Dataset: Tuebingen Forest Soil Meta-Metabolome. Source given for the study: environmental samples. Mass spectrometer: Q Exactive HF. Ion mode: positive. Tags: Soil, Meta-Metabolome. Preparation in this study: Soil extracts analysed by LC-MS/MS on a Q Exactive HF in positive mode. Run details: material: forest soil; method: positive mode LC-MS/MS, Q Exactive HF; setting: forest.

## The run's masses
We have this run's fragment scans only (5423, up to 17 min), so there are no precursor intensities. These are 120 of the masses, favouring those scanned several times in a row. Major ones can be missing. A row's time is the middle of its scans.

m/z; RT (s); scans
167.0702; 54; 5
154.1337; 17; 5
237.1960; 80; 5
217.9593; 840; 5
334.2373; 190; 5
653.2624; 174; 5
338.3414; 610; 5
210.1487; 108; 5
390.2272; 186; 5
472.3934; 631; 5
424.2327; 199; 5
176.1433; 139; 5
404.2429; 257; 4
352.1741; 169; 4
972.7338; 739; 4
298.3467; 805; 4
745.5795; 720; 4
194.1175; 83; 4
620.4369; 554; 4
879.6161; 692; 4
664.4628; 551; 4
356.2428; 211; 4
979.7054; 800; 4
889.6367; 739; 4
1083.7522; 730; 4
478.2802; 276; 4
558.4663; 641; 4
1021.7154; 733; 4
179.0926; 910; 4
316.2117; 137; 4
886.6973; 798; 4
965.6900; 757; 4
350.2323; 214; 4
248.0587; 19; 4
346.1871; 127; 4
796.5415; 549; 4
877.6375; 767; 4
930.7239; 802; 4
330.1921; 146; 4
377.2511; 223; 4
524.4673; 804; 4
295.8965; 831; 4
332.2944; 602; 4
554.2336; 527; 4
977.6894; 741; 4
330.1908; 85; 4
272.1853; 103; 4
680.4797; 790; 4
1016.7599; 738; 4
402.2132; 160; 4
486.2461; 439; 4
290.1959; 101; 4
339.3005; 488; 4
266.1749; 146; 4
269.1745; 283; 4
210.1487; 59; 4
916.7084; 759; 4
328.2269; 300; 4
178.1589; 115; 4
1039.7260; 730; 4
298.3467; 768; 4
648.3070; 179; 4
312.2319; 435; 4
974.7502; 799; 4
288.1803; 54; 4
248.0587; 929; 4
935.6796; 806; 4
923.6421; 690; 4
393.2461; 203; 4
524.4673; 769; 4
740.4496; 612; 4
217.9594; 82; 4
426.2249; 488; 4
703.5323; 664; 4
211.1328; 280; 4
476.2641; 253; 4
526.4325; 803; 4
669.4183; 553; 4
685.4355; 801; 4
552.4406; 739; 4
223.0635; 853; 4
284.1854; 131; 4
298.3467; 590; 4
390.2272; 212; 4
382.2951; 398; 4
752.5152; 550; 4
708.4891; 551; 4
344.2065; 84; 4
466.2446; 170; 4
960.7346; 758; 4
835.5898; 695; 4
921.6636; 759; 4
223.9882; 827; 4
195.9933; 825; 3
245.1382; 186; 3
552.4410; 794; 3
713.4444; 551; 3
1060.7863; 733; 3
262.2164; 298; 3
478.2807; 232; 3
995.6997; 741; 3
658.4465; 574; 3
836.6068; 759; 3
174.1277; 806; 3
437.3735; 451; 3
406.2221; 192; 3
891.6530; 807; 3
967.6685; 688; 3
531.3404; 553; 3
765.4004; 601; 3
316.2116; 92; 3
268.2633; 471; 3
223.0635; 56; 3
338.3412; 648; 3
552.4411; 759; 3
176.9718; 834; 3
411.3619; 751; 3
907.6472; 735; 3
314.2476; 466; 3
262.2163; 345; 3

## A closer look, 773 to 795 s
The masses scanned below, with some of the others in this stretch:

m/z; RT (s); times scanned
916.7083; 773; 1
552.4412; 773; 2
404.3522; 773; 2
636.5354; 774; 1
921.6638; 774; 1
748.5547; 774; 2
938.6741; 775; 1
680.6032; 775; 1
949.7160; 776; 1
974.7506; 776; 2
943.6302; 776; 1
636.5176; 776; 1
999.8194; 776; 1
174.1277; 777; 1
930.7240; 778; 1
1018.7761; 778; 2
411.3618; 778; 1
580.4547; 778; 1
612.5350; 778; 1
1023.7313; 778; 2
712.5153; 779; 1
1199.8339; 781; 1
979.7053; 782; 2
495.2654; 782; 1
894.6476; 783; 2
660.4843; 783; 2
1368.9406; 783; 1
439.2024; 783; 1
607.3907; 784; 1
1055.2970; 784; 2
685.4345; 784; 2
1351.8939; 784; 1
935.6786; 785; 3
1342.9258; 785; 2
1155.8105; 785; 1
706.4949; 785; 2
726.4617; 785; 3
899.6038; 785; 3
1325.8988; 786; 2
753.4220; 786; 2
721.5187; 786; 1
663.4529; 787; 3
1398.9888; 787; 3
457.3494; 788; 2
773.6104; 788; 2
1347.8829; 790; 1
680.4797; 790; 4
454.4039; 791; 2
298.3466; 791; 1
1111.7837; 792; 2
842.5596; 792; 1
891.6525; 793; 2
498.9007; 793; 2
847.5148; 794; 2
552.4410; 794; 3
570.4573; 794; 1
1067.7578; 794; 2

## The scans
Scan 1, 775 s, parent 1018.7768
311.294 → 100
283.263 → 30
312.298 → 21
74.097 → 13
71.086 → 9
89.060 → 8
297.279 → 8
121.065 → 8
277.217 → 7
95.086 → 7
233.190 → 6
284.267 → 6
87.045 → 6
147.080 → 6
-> By mass alone: 121.065 C8H9O+, 95.086 C7H11+, 89.060 C4H9O2+, 87.045 C4H7O2+, 74.097 C4H12N+, 71.086 C5H11+.

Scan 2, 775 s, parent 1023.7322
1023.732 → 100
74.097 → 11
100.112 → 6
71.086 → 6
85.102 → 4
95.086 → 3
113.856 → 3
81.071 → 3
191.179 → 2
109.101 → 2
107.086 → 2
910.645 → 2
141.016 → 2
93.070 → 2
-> By mass alone: 109.101 C8H13+, 100.112 C6H14N+, 93.070 C7H9+, 85.102 C6H13+.

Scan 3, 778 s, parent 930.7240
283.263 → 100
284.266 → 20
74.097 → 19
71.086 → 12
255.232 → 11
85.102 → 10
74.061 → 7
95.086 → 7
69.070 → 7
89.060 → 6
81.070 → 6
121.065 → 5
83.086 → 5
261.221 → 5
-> By mass alone: 121.065 C8H9O+, 95.086 C7H11+, 89.060 C4H9O2+, 85.102 C6H13+, 81.070 C6H9+, 74.097 C4H12N+, 69.070 C5H9+.

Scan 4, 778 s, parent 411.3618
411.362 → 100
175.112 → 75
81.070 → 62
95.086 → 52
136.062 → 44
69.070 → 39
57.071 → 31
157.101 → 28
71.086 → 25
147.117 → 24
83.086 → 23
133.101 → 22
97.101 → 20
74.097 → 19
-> Composition C29H47O+; not identified further. Likely class: Steroids and steroid derivatives.
Peak formulas, by exact mass: 411.362 = precursor | 175.112 = C12H15O+ | 97.101 = C7H13+ | 95.086 = C7H11+ | 83.086 = C6H11+ | 81.070 = C6H9+ | 71.086 = C5H11+ | 69.070 = C5H9+ | 57.071 = C4H9+

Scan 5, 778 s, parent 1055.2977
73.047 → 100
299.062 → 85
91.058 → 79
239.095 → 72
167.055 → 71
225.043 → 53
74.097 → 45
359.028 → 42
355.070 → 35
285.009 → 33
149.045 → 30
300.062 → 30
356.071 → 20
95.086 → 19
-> Likely siloxane background ion.

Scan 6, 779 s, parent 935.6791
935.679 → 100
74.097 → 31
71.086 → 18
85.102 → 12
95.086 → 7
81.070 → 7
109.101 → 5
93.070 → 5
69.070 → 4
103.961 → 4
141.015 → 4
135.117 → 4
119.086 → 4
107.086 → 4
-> By mass alone: 119.086 C9H11+, 109.101 C8H13+, 107.086 C8H11+, 95.086 C7H11+, 93.070 C7H9+, 85.102 C6H13+, 81.070 C6H9+, 74.097 C4H12N+, 69.070 C5H9+.

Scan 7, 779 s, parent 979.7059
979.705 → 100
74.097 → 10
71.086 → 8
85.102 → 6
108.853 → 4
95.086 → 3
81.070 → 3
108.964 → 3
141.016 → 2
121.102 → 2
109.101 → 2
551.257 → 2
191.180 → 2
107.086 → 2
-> By mass alone: 109.101 C8H13+, 107.086 C8H11+, 95.086 C7H11+, 85.102 C6H13+, 81.070 C6H9+.

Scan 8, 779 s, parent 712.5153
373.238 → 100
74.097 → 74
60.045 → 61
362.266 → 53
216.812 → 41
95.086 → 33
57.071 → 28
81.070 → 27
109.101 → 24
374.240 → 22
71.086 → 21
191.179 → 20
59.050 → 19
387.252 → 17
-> By mass alone: 109.101 C8H13+, 95.086 C7H11+, 81.070 C6H9+, 71.086 C5H11+.

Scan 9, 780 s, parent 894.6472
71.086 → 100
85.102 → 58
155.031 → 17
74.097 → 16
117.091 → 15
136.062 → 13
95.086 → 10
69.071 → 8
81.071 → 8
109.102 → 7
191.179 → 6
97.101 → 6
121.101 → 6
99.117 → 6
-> By mass alone: 117.091 C6H13O2+, 109.102 C8H13+, 99.117 C7H15+, 97.101 C7H13+, 95.086 C7H11+, 85.102 C6H13+.

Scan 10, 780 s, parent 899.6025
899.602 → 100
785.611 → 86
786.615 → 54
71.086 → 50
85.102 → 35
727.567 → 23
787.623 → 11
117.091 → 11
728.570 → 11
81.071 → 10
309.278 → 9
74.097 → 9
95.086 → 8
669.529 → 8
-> By mass alone: 117.091 C6H13O2+, 95.086 C7H11+, 85.102 C6H13+.

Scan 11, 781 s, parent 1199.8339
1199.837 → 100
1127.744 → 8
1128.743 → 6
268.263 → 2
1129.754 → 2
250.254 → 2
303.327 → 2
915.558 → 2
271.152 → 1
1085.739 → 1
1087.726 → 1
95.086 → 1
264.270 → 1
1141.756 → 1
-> By mass alone: 95.086 C7H11+.

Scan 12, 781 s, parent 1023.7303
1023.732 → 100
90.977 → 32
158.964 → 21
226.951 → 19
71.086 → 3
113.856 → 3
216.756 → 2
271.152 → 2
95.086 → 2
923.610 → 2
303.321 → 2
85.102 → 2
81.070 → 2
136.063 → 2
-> By mass alone: 95.086 C7H11+, 85.102 C6H13+, 81.070 C6H9+.

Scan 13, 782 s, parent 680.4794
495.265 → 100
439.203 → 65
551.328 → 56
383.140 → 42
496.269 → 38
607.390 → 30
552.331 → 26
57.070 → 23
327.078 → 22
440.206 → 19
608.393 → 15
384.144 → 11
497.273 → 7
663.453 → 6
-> [M+NH4]+ of C42H63O4P, probably Tris(2,4-di-tert-butylphenyl)phosphate, CC(C)(C)c1ccc(OP(=O)(Oc2ccc(C(C)(C)C)cc2C(C)(C)C)Oc2ccc(C(C)(C)C)cc2C(C)(C)C)c(C(C)(C)C)c1. Likely class: Organic phosphoric acids and derivatives.
Peak formulas, by exact mass: 663.453 = C42H64O4P+ (NH3 lost) | 607.390 = C38H56O4P+ (C4H11N lost) | 551.328 = C34H48O4P+ | 495.265 = C30H40O4P+ | 439.203 = C26H32O4P+ | 383.140 = C22H24O4P+ | 327.078 = C18H16O4P+ | 57.070 = C4H9+ from *C(C)(C)C
Chance of each structure for C42H63O4P [M+NH4]+: Tris(2,4-di-tert-butylphenyl)phosphate, CC(C)(C)c1ccc(OP(=O)(Oc2ccc(C(C)(C)C)cc2C(C)(C)C)Oc2ccc(C(C)(C)C)cc2C(C)(C)C)c(C(C)(C)C)c1 (0.85) | other (0.15)

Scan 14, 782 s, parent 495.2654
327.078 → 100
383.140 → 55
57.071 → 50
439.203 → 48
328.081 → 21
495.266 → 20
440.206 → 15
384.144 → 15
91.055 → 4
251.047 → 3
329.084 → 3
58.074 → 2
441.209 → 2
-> Composition C30H40O4P+; not identified further. Likely class: Organic phosphoric acids and derivatives. Possibly formed in the source.
Peak formulas, by exact mass: 495.266 = precursor | 439.203 = C26H32O4P+ (C4H8 lost) | 383.140 = C22H24O4P+ | 327.078 = C18H16O4P+ | 91.055 = C7H7+ | 57.071 = C4H9+

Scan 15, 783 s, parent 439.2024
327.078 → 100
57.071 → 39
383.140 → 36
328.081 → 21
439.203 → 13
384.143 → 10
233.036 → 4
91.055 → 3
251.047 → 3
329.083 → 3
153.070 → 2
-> Composition C26H32O4P+; not identified further. Possibly formed in the source.
Peak formulas, by exact mass: 439.203 = precursor | 383.140 = C22H24O4P+ (C4H8 lost) | 327.078 = C18H16O4P+ | 57.071 = C4H9+

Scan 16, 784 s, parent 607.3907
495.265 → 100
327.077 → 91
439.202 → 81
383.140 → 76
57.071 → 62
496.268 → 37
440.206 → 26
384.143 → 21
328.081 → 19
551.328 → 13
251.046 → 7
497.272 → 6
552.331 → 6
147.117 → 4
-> C38H56O4P+; most likely C38H55O4P as [M+H]+. No structure assigned.

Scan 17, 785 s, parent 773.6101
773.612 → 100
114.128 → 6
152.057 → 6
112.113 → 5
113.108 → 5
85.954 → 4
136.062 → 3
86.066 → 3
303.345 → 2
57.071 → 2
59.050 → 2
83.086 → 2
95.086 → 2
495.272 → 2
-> By mass alone: 114.128 C7H16N+, 113.108 C6H13N2+, 112.113 C7H14N+, 95.086 C7H11+, 83.086 C6H11+.

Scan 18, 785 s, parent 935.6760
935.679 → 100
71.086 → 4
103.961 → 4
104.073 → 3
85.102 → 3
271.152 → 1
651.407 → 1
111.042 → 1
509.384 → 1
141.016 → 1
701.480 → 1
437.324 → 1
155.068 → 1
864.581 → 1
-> By mass alone: 85.102 C6H13+, 71.086 C5H11+.

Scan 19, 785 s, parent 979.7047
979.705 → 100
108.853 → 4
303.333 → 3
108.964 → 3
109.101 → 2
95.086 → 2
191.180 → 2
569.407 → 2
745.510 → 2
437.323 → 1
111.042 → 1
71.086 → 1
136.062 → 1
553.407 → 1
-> By mass alone: 109.101 C8H13+.

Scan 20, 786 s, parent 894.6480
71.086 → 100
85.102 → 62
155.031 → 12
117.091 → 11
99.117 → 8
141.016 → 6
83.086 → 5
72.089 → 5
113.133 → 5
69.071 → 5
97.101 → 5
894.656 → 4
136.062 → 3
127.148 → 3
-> By mass alone: 117.091 C6H13O2+, 99.117 C7H15+, 85.102 C6H13+, 83.086 C6H11+, 71.086 C5H11+.

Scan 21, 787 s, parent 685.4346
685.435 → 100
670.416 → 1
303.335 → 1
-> Composition C42H63NaO4P+; not identified further. This ion alone may not settle the call.

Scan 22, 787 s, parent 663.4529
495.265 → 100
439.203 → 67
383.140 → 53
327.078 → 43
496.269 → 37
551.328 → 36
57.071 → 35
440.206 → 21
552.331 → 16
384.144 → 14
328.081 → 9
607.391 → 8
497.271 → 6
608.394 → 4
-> Likely Tris(2,4-di-tert-butylphenyl)phosphate, CC(C)(C)c1ccc(OP(=O)(Oc2ccc(C(C)(C)C)cc2C(C)(C)C)Oc2ccc(C(C)(C)C)cc2C(C)(C)C)c(C(C)(C)C)c1 or a close isomer (C42H63O4P, [M+H]+). Likely class: Organic phosphoric acids and derivatives.
Peak formulas, by exact mass: 607.391 = C38H56O4P+ (C4H8 lost) | 551.328 = C34H48O4P+ | 495.265 = C30H40O4P+ | 439.203 = C26H32O4P+ | 383.140 = C22H24O4P+ | 327.078 = C18H16O4P+ | 57.071 = C4H9+
Chance of each structure for C42H63O4P [M+H]+: Tris(2,4-di-tert-butylphenyl)phosphate, CC(C)(C)c1ccc(OP(=O)(Oc2ccc(C(C)(C)C)cc2C(C)(C)C)Oc2ccc(C(C)(C)C)cc2C(C)(C)C)c(C(C)(C)C)c1 (0.45) | other (0.55)

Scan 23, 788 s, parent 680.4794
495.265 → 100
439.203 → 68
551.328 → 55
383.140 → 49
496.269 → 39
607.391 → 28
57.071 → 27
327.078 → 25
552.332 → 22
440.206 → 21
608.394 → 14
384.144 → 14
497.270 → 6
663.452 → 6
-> [M+NH4]+ of C42H63O4P, probably Tris(2,4-di-tert-butylphenyl)phosphate, CC(C)(C)c1ccc(OP(=O)(Oc2ccc(C(C)(C)C)cc2C(C)(C)C)Oc2ccc(C(C)(C)C)cc2C(C)(C)C)c(C(C)(C)C)c1. Likely class: Organic phosphoric acids and derivatives.
Peak formulas, by exact mass: 607.391 = C38H56O4P+ (C4H11N lost) | 551.328 = C34H48O4P+ | 495.265 = C30H40O4P+ | 439.203 = C26H32O4P+ | 383.140 = C22H24O4P+ | 327.078 = C18H16O4P+ | 57.071 = C4H9+ from *C(C)(C)C
Chance of each structure for C42H63O4P [M+NH4]+: Tris(2,4-di-tert-butylphenyl)phosphate, CC(C)(C)c1ccc(OP(=O)(Oc2ccc(C(C)(C)C)cc2C(C)(C)C)Oc2ccc(C(C)(C)C)cc2C(C)(C)C)c(C(C)(C)C)c1 (0.85) | other (0.15)

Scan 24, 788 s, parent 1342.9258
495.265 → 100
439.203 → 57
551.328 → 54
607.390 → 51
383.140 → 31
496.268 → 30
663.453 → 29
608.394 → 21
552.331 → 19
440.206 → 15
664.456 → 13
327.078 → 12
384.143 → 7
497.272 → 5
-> Composition C84H130NO8P2+; not identified further. This ion alone may not settle the call.

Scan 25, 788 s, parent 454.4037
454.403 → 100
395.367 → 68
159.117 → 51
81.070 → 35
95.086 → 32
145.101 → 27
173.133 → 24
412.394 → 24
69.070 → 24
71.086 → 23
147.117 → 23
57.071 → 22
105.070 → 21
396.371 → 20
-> Neutral losses: C2H2O to 412.394. By mass alone: 105.070 C8H9+, 95.086 C7H11+.

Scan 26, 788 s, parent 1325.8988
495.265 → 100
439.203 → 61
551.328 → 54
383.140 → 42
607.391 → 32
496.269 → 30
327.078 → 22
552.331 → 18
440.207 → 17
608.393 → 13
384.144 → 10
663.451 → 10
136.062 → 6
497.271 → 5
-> Comes out with scan 13, and together they fit one molecule, C42H63O4P, as [M+NH4]+ there and [2M+H]+ here. [2M+H]+ of C42H63O4P, probably Tris(2,4-di-tert-butylphenyl)phosphate, CC(C)(C)c1ccc(OP(=O)(Oc2ccc(C(C)(C)C)cc2C(C)(C)C)Oc2ccc(C(C)(C)C)cc2C(C)(C)C)c(C(C)(C)C)c1. This ion alone may not settle the call.
Peak formulas, by exact mass: 439.203 = C26H32O4P+ | 383.140 = C22H24O4P+ | 327.078 = C18H16O4P+

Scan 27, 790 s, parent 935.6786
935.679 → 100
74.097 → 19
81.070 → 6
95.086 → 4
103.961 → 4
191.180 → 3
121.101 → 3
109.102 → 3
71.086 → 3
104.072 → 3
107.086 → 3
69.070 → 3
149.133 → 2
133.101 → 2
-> By mass alone: 149.133 C11H17+, 109.102 C8H13+, 107.086 C8H11+, 95.086 C7H11+, 81.070 C6H9+, 71.086 C5H11+, 69.070 C5H9+.

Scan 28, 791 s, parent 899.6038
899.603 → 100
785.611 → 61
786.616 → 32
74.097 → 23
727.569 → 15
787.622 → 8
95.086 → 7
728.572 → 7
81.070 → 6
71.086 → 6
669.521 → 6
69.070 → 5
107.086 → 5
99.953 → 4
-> By mass alone: 107.086 C8H11+, 95.086 C7H11+, 81.070 C6H9+, 71.086 C5H11+.

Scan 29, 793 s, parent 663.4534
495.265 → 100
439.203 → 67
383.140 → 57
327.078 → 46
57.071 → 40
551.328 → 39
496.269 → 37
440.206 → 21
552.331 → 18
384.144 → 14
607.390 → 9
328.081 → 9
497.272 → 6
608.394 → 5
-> Likely Tris(2,4-di-tert-butylphenyl)phosphate, CC(C)(C)c1ccc(OP(=O)(Oc2ccc(C(C)(C)C)cc2C(C)(C)C)Oc2ccc(C(C)(C)C)cc2C(C)(C)C)c(C(C)(C)C)c1 or a close isomer (C42H63O4P, [M+H]+). Likely class: Organic phosphoric acids and derivatives.
Peak formulas, by exact mass: 607.390 = C38H56O4P+ (C4H8 lost) | 551.328 = C34H48O4P+ | 495.265 = C30H40O4P+ | 439.203 = C26H32O4P+ | 383.140 = C22H24O4P+ | 327.078 = C18H16O4P+ | 57.071 = C4H9+
Chance of each structure for C42H63O4P [M+H]+: Tris(2,4-di-tert-butylphenyl)phosphate, CC(C)(C)c1ccc(OP(=O)(Oc2ccc(C(C)(C)C)cc2C(C)(C)C)Oc2ccc(C(C)(C)C)cc2C(C)(C)C)c(C(C)(C)C)c1 (0.45) | other (0.55)

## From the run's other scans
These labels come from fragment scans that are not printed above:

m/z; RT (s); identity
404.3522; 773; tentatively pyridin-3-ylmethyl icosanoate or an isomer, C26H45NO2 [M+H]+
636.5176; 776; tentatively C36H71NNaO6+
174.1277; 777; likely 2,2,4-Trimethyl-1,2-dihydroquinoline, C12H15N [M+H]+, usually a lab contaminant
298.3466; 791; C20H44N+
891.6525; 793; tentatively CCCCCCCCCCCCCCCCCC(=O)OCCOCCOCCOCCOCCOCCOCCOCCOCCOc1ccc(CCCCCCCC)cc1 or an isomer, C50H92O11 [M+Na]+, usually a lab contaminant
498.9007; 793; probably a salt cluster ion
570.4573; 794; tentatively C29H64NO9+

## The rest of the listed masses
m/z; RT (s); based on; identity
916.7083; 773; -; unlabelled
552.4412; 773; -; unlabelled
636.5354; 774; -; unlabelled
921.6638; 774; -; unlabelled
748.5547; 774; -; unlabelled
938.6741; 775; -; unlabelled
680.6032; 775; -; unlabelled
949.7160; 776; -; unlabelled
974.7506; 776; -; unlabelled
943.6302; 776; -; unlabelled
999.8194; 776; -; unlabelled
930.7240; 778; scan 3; unlabelled
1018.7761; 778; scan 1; unlabelled
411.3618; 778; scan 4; C29H47O+
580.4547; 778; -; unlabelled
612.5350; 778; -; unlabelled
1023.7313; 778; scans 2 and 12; unlabelled
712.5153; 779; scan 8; unlabelled
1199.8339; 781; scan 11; unlabelled
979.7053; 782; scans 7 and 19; unlabelled
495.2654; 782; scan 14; C30H40O4P+
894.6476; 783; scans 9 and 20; unlabelled
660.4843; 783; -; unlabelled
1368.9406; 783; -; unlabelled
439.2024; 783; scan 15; C26H32O4P+
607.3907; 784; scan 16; probably C38H55O4P [M+H]+
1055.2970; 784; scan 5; probably a siloxane background ion
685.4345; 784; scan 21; probably C42H63NaO4P+
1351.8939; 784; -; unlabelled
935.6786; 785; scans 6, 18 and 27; unlabelled
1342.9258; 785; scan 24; probably C84H130NO8P2+
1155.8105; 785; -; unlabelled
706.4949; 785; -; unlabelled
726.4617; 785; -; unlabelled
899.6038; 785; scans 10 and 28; unlabelled
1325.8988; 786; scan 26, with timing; probably [2M+H]+ of the molecule that gives 680.4797 (likely Tris(2,4-di-tert-butylphenyl)phosphate), usually a lab contaminant
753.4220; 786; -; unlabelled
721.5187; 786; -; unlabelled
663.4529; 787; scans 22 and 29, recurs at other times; likely Tris(2,4-di-tert-butylphenyl)phosphate or an isomer, C42H63O4P [M+H]+, usually a lab contaminant (perhaps background, or a peak's tail)
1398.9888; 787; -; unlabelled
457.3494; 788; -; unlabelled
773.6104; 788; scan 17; unlabelled
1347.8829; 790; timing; probably [2M+Na]+ of the molecule that gives 680.4797 (likely Tris(2,4-di-tert-butylphenyl)phosphate), usually a lab contaminant
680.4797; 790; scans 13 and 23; likely Tris(2,4-di-tert-butylphenyl)phosphate, C42H63O4P [M+NH4]+, usually a lab contaminant
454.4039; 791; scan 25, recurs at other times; unlabelled (perhaps background, or a peak's tail)
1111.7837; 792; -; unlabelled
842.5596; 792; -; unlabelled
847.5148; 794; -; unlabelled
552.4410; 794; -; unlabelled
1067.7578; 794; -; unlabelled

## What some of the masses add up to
- At 790 s, 3 masses probably come from one molecule, likely Tris(2,4-di-tert-butylphenyl)phosphate (C42H63O4P), usually a lab contaminant: 680.4797 [M+NH4]+, 1325.8988 [2M+H]+ and 1347.8829 [2M+Na]+.